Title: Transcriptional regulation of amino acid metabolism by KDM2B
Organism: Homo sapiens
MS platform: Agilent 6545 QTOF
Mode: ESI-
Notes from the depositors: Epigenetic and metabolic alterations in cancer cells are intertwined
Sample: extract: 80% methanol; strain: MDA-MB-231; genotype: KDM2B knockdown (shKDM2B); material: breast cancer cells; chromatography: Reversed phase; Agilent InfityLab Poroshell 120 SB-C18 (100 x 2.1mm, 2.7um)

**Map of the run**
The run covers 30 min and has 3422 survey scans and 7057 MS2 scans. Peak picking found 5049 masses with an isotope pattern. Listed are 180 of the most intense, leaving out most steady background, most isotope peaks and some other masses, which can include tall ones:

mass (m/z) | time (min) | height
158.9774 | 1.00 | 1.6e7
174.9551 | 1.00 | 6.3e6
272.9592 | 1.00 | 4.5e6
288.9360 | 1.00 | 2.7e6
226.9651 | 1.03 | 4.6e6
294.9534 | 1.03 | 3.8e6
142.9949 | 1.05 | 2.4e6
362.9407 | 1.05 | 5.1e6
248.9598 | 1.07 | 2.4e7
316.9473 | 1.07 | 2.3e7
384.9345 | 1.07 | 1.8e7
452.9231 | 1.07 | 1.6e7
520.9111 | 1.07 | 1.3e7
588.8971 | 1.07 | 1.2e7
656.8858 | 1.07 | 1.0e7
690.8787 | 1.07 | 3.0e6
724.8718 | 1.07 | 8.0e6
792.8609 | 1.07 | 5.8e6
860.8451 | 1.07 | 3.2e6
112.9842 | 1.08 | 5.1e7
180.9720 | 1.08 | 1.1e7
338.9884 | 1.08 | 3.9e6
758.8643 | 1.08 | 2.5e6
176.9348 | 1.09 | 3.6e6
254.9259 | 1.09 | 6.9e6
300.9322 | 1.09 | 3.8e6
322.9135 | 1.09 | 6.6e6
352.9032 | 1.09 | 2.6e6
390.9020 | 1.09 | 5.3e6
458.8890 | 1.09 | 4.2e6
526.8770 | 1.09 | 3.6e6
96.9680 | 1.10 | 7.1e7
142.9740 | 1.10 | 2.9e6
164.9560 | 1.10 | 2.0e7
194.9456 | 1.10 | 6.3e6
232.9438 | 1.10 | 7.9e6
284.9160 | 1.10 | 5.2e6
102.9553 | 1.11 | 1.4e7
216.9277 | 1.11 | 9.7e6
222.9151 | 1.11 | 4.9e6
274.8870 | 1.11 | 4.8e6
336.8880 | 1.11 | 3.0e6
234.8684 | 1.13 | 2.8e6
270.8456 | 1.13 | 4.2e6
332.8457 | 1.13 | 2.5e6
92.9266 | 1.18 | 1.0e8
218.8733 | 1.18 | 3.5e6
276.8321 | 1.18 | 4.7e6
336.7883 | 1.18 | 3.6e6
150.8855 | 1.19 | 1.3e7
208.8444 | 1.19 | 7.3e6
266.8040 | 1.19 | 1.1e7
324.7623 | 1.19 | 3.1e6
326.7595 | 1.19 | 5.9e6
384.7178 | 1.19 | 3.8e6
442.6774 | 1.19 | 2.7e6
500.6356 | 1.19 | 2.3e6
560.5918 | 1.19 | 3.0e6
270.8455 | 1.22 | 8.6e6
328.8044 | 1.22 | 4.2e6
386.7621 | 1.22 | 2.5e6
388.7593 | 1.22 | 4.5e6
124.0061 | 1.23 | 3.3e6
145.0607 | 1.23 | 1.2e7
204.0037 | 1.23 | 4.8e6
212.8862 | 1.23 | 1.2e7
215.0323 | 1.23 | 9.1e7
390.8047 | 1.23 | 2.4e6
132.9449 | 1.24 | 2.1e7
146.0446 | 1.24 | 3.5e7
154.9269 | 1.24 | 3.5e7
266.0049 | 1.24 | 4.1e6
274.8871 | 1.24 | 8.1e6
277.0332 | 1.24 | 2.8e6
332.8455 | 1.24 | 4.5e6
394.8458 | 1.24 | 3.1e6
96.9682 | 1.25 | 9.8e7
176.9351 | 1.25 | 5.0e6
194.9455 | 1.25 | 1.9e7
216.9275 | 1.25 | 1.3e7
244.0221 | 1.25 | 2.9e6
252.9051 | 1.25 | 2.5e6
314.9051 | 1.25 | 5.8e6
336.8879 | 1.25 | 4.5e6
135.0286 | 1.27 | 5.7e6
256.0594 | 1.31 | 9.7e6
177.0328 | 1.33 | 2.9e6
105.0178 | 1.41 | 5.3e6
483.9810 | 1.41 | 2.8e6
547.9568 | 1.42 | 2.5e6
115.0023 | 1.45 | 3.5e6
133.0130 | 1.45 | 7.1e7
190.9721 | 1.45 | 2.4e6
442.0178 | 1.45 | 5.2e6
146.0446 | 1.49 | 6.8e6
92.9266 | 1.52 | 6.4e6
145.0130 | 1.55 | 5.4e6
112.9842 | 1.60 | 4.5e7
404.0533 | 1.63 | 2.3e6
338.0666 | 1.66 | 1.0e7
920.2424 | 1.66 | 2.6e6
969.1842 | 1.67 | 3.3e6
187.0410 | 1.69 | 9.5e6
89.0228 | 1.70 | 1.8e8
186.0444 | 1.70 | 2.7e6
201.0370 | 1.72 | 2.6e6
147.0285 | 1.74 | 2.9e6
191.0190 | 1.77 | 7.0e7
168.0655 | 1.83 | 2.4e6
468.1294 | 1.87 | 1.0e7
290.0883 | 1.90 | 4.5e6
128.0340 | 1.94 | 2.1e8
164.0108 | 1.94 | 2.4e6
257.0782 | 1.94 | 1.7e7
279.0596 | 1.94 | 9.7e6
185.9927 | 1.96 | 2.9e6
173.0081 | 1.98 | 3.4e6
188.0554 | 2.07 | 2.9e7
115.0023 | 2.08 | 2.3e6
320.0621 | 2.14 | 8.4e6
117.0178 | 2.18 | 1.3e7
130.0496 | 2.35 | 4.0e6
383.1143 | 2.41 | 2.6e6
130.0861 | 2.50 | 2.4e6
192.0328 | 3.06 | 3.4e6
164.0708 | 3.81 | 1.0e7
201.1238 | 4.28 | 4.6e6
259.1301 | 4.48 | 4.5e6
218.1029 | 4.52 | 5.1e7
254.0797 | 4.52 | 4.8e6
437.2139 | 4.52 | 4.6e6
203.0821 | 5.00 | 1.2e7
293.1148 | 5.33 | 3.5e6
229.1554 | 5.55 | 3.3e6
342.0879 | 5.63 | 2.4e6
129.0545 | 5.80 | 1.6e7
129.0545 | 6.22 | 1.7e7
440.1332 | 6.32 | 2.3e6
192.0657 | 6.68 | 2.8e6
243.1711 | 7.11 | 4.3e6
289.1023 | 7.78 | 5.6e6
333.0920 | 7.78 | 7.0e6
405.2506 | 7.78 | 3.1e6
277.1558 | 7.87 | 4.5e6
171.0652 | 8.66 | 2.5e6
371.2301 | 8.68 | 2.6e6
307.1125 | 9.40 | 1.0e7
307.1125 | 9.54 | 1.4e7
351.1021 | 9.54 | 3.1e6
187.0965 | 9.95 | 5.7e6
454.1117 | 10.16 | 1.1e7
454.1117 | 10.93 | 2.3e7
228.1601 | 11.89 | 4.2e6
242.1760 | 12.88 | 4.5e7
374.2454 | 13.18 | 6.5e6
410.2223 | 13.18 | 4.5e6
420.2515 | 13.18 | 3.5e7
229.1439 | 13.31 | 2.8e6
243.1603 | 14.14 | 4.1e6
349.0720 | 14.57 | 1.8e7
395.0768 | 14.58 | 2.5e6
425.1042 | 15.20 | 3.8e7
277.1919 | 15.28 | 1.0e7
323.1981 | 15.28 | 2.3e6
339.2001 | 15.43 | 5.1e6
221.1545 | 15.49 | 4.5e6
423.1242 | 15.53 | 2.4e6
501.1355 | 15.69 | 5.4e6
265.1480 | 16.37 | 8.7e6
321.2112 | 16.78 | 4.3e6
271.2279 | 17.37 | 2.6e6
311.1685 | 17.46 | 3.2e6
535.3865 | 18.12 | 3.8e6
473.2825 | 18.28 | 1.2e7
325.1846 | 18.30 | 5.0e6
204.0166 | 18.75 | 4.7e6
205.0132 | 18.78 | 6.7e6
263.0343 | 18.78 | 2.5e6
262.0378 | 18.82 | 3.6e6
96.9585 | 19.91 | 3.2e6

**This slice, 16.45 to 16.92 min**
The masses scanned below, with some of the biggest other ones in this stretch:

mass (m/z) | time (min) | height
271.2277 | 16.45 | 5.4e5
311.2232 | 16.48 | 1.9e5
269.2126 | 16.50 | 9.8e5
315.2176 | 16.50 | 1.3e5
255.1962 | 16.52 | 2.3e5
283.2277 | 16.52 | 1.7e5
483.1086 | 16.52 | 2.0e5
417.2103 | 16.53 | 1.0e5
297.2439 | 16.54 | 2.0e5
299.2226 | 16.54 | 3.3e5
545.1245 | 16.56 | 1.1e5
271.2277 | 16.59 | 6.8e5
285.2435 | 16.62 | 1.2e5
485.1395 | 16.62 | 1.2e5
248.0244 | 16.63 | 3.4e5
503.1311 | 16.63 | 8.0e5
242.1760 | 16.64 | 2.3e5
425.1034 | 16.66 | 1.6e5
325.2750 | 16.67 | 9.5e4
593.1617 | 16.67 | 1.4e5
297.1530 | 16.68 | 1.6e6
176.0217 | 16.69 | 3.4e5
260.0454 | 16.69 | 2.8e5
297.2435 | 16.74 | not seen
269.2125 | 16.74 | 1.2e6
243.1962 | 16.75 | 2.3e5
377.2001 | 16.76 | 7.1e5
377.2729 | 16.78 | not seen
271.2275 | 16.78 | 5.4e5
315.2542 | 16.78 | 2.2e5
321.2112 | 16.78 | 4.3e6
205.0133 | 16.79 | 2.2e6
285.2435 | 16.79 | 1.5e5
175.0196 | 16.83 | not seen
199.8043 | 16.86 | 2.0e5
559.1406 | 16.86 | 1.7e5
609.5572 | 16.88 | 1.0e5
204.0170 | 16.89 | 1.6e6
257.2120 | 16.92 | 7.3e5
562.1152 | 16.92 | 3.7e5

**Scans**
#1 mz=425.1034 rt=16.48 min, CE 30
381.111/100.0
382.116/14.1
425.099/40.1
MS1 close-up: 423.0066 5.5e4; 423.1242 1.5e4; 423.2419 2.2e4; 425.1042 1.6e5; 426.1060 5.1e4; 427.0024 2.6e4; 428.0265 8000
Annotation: Neutral losses: CO2 to 381.111. Ranked ion formulas (unconfirmed): C26H17O6- 0.66; C23H18FO7- 0.26. If right, neutral C26H18O6, [M-H]-.

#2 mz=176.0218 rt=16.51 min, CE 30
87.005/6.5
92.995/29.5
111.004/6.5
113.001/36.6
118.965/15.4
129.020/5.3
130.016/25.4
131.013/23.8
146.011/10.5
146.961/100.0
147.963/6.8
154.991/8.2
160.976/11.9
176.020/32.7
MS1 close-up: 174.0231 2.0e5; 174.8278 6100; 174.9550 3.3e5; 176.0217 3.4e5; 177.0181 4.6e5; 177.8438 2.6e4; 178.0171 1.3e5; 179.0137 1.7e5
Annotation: Neutral losses: CH2O to 146.011, CH2O2 to 130.016.

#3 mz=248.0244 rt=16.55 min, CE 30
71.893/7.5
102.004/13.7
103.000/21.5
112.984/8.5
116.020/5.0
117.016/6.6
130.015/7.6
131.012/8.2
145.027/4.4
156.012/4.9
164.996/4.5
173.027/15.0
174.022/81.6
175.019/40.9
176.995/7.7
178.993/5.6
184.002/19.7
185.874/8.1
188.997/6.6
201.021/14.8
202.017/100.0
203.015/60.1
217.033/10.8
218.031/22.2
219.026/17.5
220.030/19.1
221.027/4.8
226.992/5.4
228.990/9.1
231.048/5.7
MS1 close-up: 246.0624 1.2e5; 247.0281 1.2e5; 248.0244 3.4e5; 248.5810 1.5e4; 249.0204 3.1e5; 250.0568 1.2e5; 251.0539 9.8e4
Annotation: Neutral losses: CH2O2 to 202.017, C2H2O3 to 174.022.

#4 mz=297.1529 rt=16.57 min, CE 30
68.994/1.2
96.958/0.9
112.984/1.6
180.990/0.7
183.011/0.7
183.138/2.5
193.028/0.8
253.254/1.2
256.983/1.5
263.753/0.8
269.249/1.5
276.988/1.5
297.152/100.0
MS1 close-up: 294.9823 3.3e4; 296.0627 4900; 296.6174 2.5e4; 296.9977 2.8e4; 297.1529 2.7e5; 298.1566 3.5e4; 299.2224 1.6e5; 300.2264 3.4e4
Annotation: Ion formula probably C16H25O3S-. A better scan would help confirm this.

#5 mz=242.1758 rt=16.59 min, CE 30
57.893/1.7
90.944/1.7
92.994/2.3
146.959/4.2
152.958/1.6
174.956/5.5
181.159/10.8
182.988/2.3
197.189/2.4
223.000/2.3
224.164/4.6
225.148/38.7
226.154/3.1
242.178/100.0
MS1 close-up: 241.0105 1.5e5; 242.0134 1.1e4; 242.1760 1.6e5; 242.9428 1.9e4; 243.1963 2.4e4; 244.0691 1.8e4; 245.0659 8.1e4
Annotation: Neutral losses: NH3 to 225.148, H2O to 224.164. Ranked ion formulas (unconfirmed): C13H24NO3- 0.95. If right, neutral C13H25NO3, [M-H]-. Assuming C13H24NO3-: fragments: 225.148 C13H21O3-, 224.164 C13H22NO2-, 181.159 C12H21O-.

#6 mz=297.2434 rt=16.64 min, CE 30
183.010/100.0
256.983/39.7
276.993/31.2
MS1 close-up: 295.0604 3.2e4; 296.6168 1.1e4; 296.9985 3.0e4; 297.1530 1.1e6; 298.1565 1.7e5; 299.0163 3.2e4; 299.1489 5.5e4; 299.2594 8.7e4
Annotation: C18H33O3-; most likely C18H34O3 as [M-H]-. No structure assigned.

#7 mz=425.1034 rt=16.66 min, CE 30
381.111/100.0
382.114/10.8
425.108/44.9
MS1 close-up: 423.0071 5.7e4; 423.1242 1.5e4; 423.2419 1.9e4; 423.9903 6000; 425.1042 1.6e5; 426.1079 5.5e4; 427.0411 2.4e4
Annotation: Neutral losses: CO2 to 381.111. Ranked ion formulas (unconfirmed): C26H17O6- 0.66; C23H18FO7- 0.10. If right, neutral C26H18O6, [M-H]-.

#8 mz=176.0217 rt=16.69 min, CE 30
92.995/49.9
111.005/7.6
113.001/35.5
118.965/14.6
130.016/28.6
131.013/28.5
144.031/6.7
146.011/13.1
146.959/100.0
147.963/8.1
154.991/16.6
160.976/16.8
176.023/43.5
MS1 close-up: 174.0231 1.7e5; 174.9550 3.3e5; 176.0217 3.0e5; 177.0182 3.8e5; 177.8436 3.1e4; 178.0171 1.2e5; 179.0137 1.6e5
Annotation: Neutral losses: CH2O to 146.011, CH2O2 to 130.016.

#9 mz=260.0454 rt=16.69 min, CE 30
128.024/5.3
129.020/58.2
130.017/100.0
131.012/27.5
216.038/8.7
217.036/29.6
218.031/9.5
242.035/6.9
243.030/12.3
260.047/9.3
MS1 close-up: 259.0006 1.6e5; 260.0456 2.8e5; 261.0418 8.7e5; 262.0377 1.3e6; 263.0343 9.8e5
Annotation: Unassigned.

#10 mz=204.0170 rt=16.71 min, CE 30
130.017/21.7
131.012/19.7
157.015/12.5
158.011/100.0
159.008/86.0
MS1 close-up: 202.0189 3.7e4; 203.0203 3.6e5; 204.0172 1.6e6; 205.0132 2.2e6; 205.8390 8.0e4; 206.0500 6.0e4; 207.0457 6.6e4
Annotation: Neutral losses: CH2O2 to 158.011, C2H2O3 to 130.017.

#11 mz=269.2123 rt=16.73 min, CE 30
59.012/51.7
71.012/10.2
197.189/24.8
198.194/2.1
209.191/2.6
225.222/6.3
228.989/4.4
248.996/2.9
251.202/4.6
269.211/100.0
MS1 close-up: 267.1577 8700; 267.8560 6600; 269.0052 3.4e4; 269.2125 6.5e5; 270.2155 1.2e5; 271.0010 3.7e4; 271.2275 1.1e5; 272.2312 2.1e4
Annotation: C16H29O3-; most likely C16H30O3 as [M-H]-. No structure assigned. Estimated probability 0.92. Class: Fatty Acyls. A better scan would help confirm this.
Chance of each structure for C16H30O3 [M-H]-:
- 6-oxohexadecanoic acid, CCCCCCCCCCC(=O)CCCCC(=O)O (in silico) (0.14)
- other (0.86)
Fragment ions:
- 59.012 C2H3O2-
- 71.012 C3H3O2-
- 197.189 C13H25O- (C3H4O2 lost)
- 269.211 precursor

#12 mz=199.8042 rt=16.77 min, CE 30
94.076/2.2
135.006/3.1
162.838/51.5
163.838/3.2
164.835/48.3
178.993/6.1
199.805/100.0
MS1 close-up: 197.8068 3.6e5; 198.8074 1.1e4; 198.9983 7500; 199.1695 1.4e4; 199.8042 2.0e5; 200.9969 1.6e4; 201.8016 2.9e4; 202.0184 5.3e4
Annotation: Reads as inorganic or metal-containing ion. Estimated probability 0.80.

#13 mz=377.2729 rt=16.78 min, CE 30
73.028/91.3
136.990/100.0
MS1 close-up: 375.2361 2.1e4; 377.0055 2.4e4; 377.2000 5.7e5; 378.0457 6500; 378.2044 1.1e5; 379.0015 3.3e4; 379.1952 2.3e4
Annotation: Ranked ion formulas (unconfirmed): C20H41O4S- 0.86. If right, neutral C20H42O4S, [M-H]-. Assuming C20H41O4S-: peaks explained: 136.990 C3H5O4S-, 73.028 C3H5O2-.

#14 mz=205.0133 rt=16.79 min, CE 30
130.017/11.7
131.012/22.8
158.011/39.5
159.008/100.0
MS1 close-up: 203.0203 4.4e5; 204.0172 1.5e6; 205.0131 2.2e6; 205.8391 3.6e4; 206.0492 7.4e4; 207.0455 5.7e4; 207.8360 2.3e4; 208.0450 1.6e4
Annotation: Ion formula probably C10H5O5-. This ion alone may not settle the call. Estimated probability 0.64.

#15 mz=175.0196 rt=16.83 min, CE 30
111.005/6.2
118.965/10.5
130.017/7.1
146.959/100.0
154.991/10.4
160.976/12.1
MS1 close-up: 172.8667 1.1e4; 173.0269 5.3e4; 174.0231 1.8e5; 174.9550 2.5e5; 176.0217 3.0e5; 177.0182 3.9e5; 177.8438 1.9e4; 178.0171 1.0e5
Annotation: Reads as inorganic or metal-containing ion. Estimated probability 0.80.

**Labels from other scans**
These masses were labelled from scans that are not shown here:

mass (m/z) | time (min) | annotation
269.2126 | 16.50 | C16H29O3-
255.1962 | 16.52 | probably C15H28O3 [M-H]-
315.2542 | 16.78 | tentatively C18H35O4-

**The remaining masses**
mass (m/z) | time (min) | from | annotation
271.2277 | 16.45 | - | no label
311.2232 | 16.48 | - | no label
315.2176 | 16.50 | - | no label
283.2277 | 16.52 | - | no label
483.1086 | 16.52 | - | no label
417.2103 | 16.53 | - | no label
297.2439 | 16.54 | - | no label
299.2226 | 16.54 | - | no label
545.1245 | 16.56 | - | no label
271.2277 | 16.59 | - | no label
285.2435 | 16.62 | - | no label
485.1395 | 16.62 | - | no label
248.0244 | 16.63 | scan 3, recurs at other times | no label (perhaps background, or a peak's tail)
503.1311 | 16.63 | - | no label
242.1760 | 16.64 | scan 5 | no label
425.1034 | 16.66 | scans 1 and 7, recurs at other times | no label (perhaps background, or a peak's tail)
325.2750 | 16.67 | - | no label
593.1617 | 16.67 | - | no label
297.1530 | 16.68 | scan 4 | tentatively C16H25O3S-
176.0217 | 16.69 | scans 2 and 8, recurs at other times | no label (perhaps background, or a peak's tail)
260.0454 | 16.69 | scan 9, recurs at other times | no label (perhaps background, or a peak's tail)
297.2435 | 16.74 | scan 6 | probably C18H34O3 [M-H]- (not in the survey scan, so doubtful)
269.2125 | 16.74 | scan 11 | probably C16H30O3 [M-H]-
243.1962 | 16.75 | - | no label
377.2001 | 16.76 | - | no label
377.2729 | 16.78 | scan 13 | no label
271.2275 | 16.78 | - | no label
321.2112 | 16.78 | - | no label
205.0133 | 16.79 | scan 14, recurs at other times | tentatively C10H5O5- (perhaps background, or a peak's tail)
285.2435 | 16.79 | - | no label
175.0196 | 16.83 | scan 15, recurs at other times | probably an inorganic or metal-containing ion (not in the survey scan, so doubtful) (perhaps background, or a peak's tail)
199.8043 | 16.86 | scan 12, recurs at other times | probably an inorganic or metal-containing ion (perhaps background, or a peak's tail)
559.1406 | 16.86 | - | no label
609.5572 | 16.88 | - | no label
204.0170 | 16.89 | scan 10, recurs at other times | no label (perhaps background, or a peak's tail)
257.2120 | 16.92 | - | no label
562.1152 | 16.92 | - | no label